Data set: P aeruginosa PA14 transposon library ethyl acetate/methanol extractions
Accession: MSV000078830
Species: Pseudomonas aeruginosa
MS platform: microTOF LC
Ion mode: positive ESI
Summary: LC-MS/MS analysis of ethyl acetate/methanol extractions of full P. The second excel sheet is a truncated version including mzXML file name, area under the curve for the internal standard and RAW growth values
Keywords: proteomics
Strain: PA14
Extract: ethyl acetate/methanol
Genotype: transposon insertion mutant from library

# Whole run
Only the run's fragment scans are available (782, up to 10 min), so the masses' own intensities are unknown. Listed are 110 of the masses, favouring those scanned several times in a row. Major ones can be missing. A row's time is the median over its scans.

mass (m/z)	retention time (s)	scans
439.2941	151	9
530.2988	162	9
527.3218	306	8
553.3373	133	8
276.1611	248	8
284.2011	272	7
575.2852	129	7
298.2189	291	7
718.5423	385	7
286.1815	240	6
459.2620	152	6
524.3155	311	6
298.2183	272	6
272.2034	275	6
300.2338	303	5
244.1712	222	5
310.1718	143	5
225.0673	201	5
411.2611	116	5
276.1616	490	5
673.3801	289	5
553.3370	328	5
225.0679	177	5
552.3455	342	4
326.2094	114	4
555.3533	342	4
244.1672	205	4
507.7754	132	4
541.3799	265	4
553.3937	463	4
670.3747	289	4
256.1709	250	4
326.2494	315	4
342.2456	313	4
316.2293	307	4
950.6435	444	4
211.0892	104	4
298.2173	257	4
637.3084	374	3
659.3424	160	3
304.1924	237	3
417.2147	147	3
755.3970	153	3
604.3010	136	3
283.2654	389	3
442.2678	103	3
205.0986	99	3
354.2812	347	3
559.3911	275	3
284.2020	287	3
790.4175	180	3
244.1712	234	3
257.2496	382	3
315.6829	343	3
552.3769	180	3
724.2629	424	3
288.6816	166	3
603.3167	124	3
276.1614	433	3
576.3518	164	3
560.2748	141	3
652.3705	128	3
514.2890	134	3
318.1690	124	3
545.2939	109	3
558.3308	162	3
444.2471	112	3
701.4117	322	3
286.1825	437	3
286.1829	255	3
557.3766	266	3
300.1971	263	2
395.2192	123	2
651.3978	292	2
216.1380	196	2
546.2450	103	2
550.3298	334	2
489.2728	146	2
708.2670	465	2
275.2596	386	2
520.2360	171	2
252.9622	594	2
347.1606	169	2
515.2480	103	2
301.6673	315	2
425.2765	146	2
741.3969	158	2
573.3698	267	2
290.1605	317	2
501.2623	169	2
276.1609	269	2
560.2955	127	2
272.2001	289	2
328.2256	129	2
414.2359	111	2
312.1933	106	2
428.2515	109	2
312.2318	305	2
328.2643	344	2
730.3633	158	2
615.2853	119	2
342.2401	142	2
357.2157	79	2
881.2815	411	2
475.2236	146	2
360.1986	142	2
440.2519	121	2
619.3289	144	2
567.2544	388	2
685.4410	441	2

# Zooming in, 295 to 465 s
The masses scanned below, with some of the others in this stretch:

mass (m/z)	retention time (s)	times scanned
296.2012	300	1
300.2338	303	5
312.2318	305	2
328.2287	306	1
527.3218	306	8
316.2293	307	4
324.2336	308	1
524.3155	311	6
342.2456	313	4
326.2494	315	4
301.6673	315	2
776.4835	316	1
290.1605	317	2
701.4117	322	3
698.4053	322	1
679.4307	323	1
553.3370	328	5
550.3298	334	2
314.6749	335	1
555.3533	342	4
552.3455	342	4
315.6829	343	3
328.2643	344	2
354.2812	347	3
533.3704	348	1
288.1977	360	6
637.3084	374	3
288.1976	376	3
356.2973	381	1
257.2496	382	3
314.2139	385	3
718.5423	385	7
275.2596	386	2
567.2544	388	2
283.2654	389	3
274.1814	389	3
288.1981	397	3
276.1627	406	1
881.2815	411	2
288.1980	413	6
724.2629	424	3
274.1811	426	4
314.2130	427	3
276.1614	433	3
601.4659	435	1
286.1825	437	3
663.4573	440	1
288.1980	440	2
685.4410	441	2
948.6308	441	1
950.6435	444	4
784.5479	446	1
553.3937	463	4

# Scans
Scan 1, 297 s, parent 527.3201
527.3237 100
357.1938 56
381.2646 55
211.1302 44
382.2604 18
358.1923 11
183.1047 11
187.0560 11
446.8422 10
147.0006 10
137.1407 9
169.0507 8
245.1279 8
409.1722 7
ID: Tentatively Rha-C10-C10, CCCCCCCC(CC(=O)O)OC(=O)CC(CCCCCCC)OC1OC(C)C(O)C(O)C1O or a related isomer (C26H48O9, [M+Na]+). Confidence 0.52.
Annotated peaks:
- m/z 169.0507 C8H9O4+
- m/z 211.1302 C10H20NaO3+
- m/z 357.1938 C18H29O7+
- m/z 527.3237 precursor

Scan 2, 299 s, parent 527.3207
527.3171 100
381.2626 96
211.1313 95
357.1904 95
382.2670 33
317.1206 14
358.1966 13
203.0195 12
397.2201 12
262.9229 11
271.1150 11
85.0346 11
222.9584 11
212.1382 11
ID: Tentatively Rha-C10-C10, CCCCCCCC(CC(=O)O)OC(=O)CC(CCCCCCC)OC1OC(C)C(O)C(O)C1O or a related isomer (C26H48O9, [M+Na]+). Confidence 0.57.
Annotated peaks:
- m/z 203.0195 C7H7O7+
- m/z 397.2201 C19H34NaO7+
- m/z 527.3171 precursor

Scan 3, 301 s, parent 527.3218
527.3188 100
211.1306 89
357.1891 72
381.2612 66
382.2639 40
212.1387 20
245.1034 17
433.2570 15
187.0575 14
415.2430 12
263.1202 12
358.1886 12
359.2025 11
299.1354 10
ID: Likely Rha-C10-C10, CCCCCCCC(CC(=O)O)OC(=O)CC(CCCCCCC)OC1OC(C)C(O)C(O)C1O or a close isomer (C26H48O9, [M+Na]+). Confidence 0.76. Class: Fatty Acyls.
Annotated peaks:
- m/z 187.0575 C6H12NaO5+
- m/z 245.1034 C11H17O6+
- m/z 299.1354 C11H23O9+
- m/z 381.2612 C20H38NaO5+
- m/z 527.3188 precursor

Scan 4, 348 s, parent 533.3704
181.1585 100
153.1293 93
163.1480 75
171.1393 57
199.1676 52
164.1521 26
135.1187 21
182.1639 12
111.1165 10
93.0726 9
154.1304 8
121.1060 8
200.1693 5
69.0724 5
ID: Tentatively CCCCCCCCCC(CC(=O)OC(CCCCCCC)CC(=O)O)OC1OC(C)C(O)C(O)C1O or a related isomer (C28H52O9, [M+H]+). Confidence 0.52. Class: Fatty Acyls.
Annotated peaks:
- m/z 111.1165 C8H15+
- m/z 135.1187 C10H15+
- m/z 163.1480 C12H19+
- m/z 171.1393 C10H19O2+
- m/z 181.1585 C12H21O+
- m/z 199.1676 C12H23O2+
Structure candidates for C28H52O9 [M+H]+, most likely first:
- 0.26 CCCCCCCCCC(CC(=O)OC(CCCCCCC)CC(=O)O)OC1OC(C)C(O)C(O)C1O
- 0.18 CCCCCCCCCC(CC(=O)O)OC(=O)CC(CCCCCCC)OC1OC(C)C(O)C(O)C1O
- 0.56 not listed

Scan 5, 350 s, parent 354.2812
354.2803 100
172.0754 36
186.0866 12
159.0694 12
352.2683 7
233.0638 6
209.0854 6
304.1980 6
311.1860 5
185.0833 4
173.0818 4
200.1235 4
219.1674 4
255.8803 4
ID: Best ion formula, uncertain: C24H36NO+. A better scan would help confirm this.

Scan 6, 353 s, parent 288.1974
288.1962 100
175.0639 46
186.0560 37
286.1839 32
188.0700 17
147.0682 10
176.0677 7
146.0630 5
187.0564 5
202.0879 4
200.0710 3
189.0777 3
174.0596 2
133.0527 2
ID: Probably not a sample metabolite as such: calcium adduct ion, CaC17H30N+. Confidence 0.56.

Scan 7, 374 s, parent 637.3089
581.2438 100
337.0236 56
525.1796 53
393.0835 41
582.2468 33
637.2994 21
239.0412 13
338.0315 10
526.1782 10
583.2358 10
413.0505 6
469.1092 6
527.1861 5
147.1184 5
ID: Best ion formula, uncertain: C33H51O8P2+. Confidence 0.58.
Annotated peaks:
- m/z 147.1184 C11H15+
- m/z 393.0835 C15H23O8P2+
- m/z 413.0505 C17H19O8P2+
- m/z 525.1796 C25H35O8P2+
- m/z 581.2438 C29H43O8P2+ (C4H8 lost)
- m/z 637.2994 precursor
Structure candidates for C33H50O8P2 [M+H]+, most likely first:
- 0.47 CC(C)(C)c1ccc(OP2(=O)OCC3(CO2)COP(=O)(Oc2ccc(C(C)(C)C)cc2C(C)(C)C)OC3)c(C(C)(C)C)c1
- 0.53 not listed

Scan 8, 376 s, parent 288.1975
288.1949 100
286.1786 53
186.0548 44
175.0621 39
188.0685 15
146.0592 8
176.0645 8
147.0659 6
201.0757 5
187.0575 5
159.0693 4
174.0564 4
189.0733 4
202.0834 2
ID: Probably not a sample metabolite as such: calcium adduct ion, CaC17H30N+. Confidence 0.56.

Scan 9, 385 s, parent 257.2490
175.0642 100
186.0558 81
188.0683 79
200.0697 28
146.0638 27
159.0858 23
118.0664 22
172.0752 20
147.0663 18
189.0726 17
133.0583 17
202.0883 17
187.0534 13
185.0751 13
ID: Best ion formula, uncertain: C16H33O2+. A better scan would help confirm this. Much of the strong signal is not assigned to this ion.

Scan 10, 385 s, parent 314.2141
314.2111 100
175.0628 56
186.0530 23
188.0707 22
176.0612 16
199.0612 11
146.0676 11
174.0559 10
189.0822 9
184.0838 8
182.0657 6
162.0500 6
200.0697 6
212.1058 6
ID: Likely formula C20H27NO2 ([M+H]+, ion C20H28NO2+). Confidence 0.74. Class: Quinolines and derivatives.
Annotated peaks:
- m/z 174.0559 C10H8NO2+
- m/z 186.0530 C11H8NO2+
- m/z 188.0707 C11H10NO2+
- m/z 200.0697 C12H10NO2+
- m/z 212.1058 C14H14NO+
Structure candidates for C20H27NO2 [M+H]+, most likely first:
- 0.15 1-methoxy-3-methyl-2-[(E)-non-2-enyl]quinolin-4-one, CCCCCCC=CCc1c(C)c(=O)c2ccccc2n1OC
- 0.11 1-hydroxy-2-[(Z)-undec-4-enyl]quinolin-4-one, CCCCCCC=CCCCc1cc(=O)c2ccccc2n1O
- 0.74 not listed

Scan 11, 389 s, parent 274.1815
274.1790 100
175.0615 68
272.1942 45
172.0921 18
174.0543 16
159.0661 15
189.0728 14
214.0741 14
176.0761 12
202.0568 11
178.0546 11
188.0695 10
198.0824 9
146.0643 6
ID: Composition C17H24NO2+; not identified further. A better scan would help confirm this.

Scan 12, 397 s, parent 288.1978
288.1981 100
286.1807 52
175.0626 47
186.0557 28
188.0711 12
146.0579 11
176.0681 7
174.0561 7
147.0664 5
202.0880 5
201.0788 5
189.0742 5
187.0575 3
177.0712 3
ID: Probably not a sample metabolite as such: calcium adduct ion, CaC17H30N+. Confidence 0.56.

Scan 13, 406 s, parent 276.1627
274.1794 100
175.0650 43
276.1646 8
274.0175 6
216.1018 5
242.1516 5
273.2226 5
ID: Best ion formula, uncertain: C16H22NO3+. A better scan would help confirm this. Much of the strong signal is not assigned to this ion.

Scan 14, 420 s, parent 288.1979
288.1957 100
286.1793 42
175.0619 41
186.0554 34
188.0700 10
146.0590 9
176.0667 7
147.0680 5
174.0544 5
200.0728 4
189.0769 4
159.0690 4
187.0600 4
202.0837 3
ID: Probably not a sample metabolite as such: calcium adduct ion, CaC17H30N+. Confidence 0.56.

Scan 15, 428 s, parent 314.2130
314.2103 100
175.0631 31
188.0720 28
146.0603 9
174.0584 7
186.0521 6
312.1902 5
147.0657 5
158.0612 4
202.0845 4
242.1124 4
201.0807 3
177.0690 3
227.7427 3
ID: Likely formula C20H27NO2 ([M+H]+, ion C20H28NO2+). Confidence 0.80. Class: Quinolines and derivatives.
Annotated peaks:
- m/z 146.0603 C9H8NO+
- m/z 158.0612 C10H8NO+
- m/z 188.0720 C11H10NO2+
- m/z 202.0845 C12H12NO2+
- m/z 314.2103 precursor
Structure candidates for C20H27NO2 [M+H]+, most likely first:
- 0.20 1-hydroxy-2-[(Z)-undec-4-enyl]quinolin-4-one, CCCCCCC=CCCCc1cc(=O)c2ccccc2n1O
- 0.80 not listed

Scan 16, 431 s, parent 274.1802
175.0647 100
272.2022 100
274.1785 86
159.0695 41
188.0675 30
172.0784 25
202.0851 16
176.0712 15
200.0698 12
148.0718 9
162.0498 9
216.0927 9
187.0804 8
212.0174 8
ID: Best ion formula, uncertain: C17H24NO2+. A better scan would help confirm this. Confidence 0.73.
Annotated peaks:
- m/z 176.0712 C10H10NO2+ (C7H14 lost)
- m/z 202.0851 C12H12NO2+ (C5H12 lost)
- m/z 274.1785 precursor
Structure candidates for C17H23NO2 [M+H]+, most likely first:
- 0.07 1-hydroxy-2-octylquinolin-4-one, CCCCCCCCc1cc(=O)c2ccccc2n1O
- 0.06 3-hydroxy-2-octyl-1H-quinolin-4-one, CCCCCCCCc1nc2ccccc2c(O)c1O (in silico)
- 0.03 4-hydroxy-3-octyl-1H-quinolin-2-one, CCCCCCCCc1c(O)c2ccccc2[nH]c1=O
- 0.03 2-heptyl-1-methoxy-4(1H)-quinolinone, CCCCCCCc1cc(=O)c2ccccc2n1OC
- 0.81 not listed

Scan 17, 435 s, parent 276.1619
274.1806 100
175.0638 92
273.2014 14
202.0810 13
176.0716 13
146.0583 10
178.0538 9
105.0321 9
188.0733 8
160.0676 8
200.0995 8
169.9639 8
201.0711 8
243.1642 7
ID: Best ion formula, uncertain: C16H22NO3+. A better scan would help confirm this.

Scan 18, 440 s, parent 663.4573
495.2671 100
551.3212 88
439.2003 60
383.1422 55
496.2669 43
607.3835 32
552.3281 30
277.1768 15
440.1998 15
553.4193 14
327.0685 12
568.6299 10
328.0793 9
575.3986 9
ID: Likely Tris(2,4-di-tert-butylphenyl)phosphate, CC(C)(C)c1ccc(OP(=O)(Oc2ccc(C(C)(C)C)cc2C(C)(C)C)Oc2ccc(C(C)(C)C)cc2C(C)(C)C)c(C(C)(C)C)c1 (C42H63O4P, [M+H]+). Much of the strong signal is not assigned to this ion.

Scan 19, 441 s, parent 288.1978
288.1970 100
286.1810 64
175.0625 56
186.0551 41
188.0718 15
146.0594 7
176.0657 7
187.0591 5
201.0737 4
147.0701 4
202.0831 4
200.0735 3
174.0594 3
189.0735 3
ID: Probably not a sample metabolite as such: calcium adduct ion, CaC17H30N+. Confidence 0.56.

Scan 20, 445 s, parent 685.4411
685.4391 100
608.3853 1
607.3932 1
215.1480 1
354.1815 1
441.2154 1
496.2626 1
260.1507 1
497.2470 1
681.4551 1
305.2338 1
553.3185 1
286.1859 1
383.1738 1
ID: Elutes with scan 18, and the two masses fit one molecule, C42H63O4P, as [M+H]+ there and [M+Na]+ here. So this ion is probably C42H63NaO4P+.

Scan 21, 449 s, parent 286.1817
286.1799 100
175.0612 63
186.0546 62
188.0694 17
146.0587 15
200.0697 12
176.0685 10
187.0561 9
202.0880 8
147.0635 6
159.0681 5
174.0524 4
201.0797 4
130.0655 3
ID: Probably not a sample metabolite as such: calcium adduct ion, CaC15H29NNa+. Confidence 0.79.

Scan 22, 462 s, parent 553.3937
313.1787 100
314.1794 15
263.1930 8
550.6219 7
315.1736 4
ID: Likely formula C30H58O5S ([M+Na]+, ion C30H58NaO5S+). Confidence 0.71.
Annotated peaks:
- m/z 313.1787 C15H30NaO3S+
Structure candidates for C30H58O5S [M+Na]+, most likely first:
- 0.37 Didodecyl 3,3'-sulphinylbispropionate, CCCCCCCCCCCCOC(=O)CC[S+]([O-])CCC(=O)OCCCCCCCCCCCC
- 0.63 not listed

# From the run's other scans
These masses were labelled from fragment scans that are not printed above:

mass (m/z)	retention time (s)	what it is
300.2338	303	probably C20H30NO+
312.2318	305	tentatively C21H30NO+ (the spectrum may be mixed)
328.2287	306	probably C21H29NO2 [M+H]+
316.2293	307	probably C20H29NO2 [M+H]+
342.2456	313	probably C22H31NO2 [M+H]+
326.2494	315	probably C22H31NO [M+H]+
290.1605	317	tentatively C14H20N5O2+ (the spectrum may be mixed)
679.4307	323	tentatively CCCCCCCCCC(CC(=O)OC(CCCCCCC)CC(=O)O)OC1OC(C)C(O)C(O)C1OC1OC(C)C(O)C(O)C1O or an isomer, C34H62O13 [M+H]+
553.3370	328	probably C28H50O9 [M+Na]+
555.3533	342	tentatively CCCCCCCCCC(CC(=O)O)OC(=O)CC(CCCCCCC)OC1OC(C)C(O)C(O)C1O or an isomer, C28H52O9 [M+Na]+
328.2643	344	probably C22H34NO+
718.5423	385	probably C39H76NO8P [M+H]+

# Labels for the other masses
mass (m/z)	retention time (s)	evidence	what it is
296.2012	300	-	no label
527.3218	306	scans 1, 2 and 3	likely Rha-C10-C10 or an isomer, C26H48O9 [M+Na]+
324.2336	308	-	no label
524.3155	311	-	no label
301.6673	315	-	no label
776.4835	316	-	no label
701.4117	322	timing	probably [M+Na]+ of the molecule that gives 679.4307 (C34H62O13)
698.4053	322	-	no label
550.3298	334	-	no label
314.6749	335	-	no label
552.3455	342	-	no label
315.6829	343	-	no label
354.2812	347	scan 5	tentatively C24H36NO+
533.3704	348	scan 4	tentatively CCCCCCCCCC(CC(=O)OC(CCCCCCC)CC(=O)O)OC1OC(C)C(O)C(O)C1O or an isomer, C28H52O9 [M+H]+
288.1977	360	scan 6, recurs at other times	probably a calcium adduct ion (perhaps background, or a peak's tail)
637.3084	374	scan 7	tentatively C33H51O8P2+
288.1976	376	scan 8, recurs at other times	probably a calcium adduct ion (perhaps background, or a peak's tail)
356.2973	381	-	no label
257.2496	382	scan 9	tentatively C16H33O2+ (the spectrum may be mixed)
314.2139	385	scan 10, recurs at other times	probably C20H27NO2 [M+H]+ (perhaps background, or a peak's tail)
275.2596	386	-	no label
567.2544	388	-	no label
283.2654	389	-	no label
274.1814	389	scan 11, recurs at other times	probably C17H24NO2+ (perhaps background, or a peak's tail)
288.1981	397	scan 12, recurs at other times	probably a calcium adduct ion (perhaps background, or a peak's tail)
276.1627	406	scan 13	tentatively C16H22NO3+ (the spectrum may be mixed)
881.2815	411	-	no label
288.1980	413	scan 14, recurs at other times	probably a calcium adduct ion (perhaps background, or a peak's tail)
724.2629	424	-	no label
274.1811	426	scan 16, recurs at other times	tentatively C17H24NO2+ (perhaps background, or a peak's tail)
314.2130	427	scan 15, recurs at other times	probably C20H27NO2 [M+H]+ (perhaps background, or a peak's tail)
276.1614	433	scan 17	tentatively C16H22NO3+
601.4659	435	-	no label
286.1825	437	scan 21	probably a calcium adduct ion
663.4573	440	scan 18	likely Tris(2,4-di-tert-butylphenyl)phosphate, C42H63O4P [M+H]+ (the spectrum may be mixed), usually a lab contaminant
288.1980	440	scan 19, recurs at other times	probably a calcium adduct ion (perhaps background, or a peak's tail)
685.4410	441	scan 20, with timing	probably [M+Na]+ of the molecule that gives 663.4573 (likely Tris(2,4-di-tert-butylphenyl)phosphate), usually a lab contaminant
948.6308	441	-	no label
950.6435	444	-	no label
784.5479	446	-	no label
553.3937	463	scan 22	probably C30H58O5S [M+Na]+

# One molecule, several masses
- At 323 s, 2 masses probably come from one molecule, tentatively CCCCCCCCCC(CC(=O)OC(CCCCCCC)CC(=O)O)OC1OC(C)C(O)C(O)C1OC1OC(C)C(O)C(O)C1O or an isomer (C34H62O13): 679.4307 [M+H]+ and 701.4117 [M+Na]+.
- At 440 s, 2 masses probably come from one molecule, likely Tris(2,4-di-tert-butylphenyl)phosphate (C42H63O4P), usually a lab contaminant: 663.4573 [M+H]+ and 685.4410 [M+Na]+.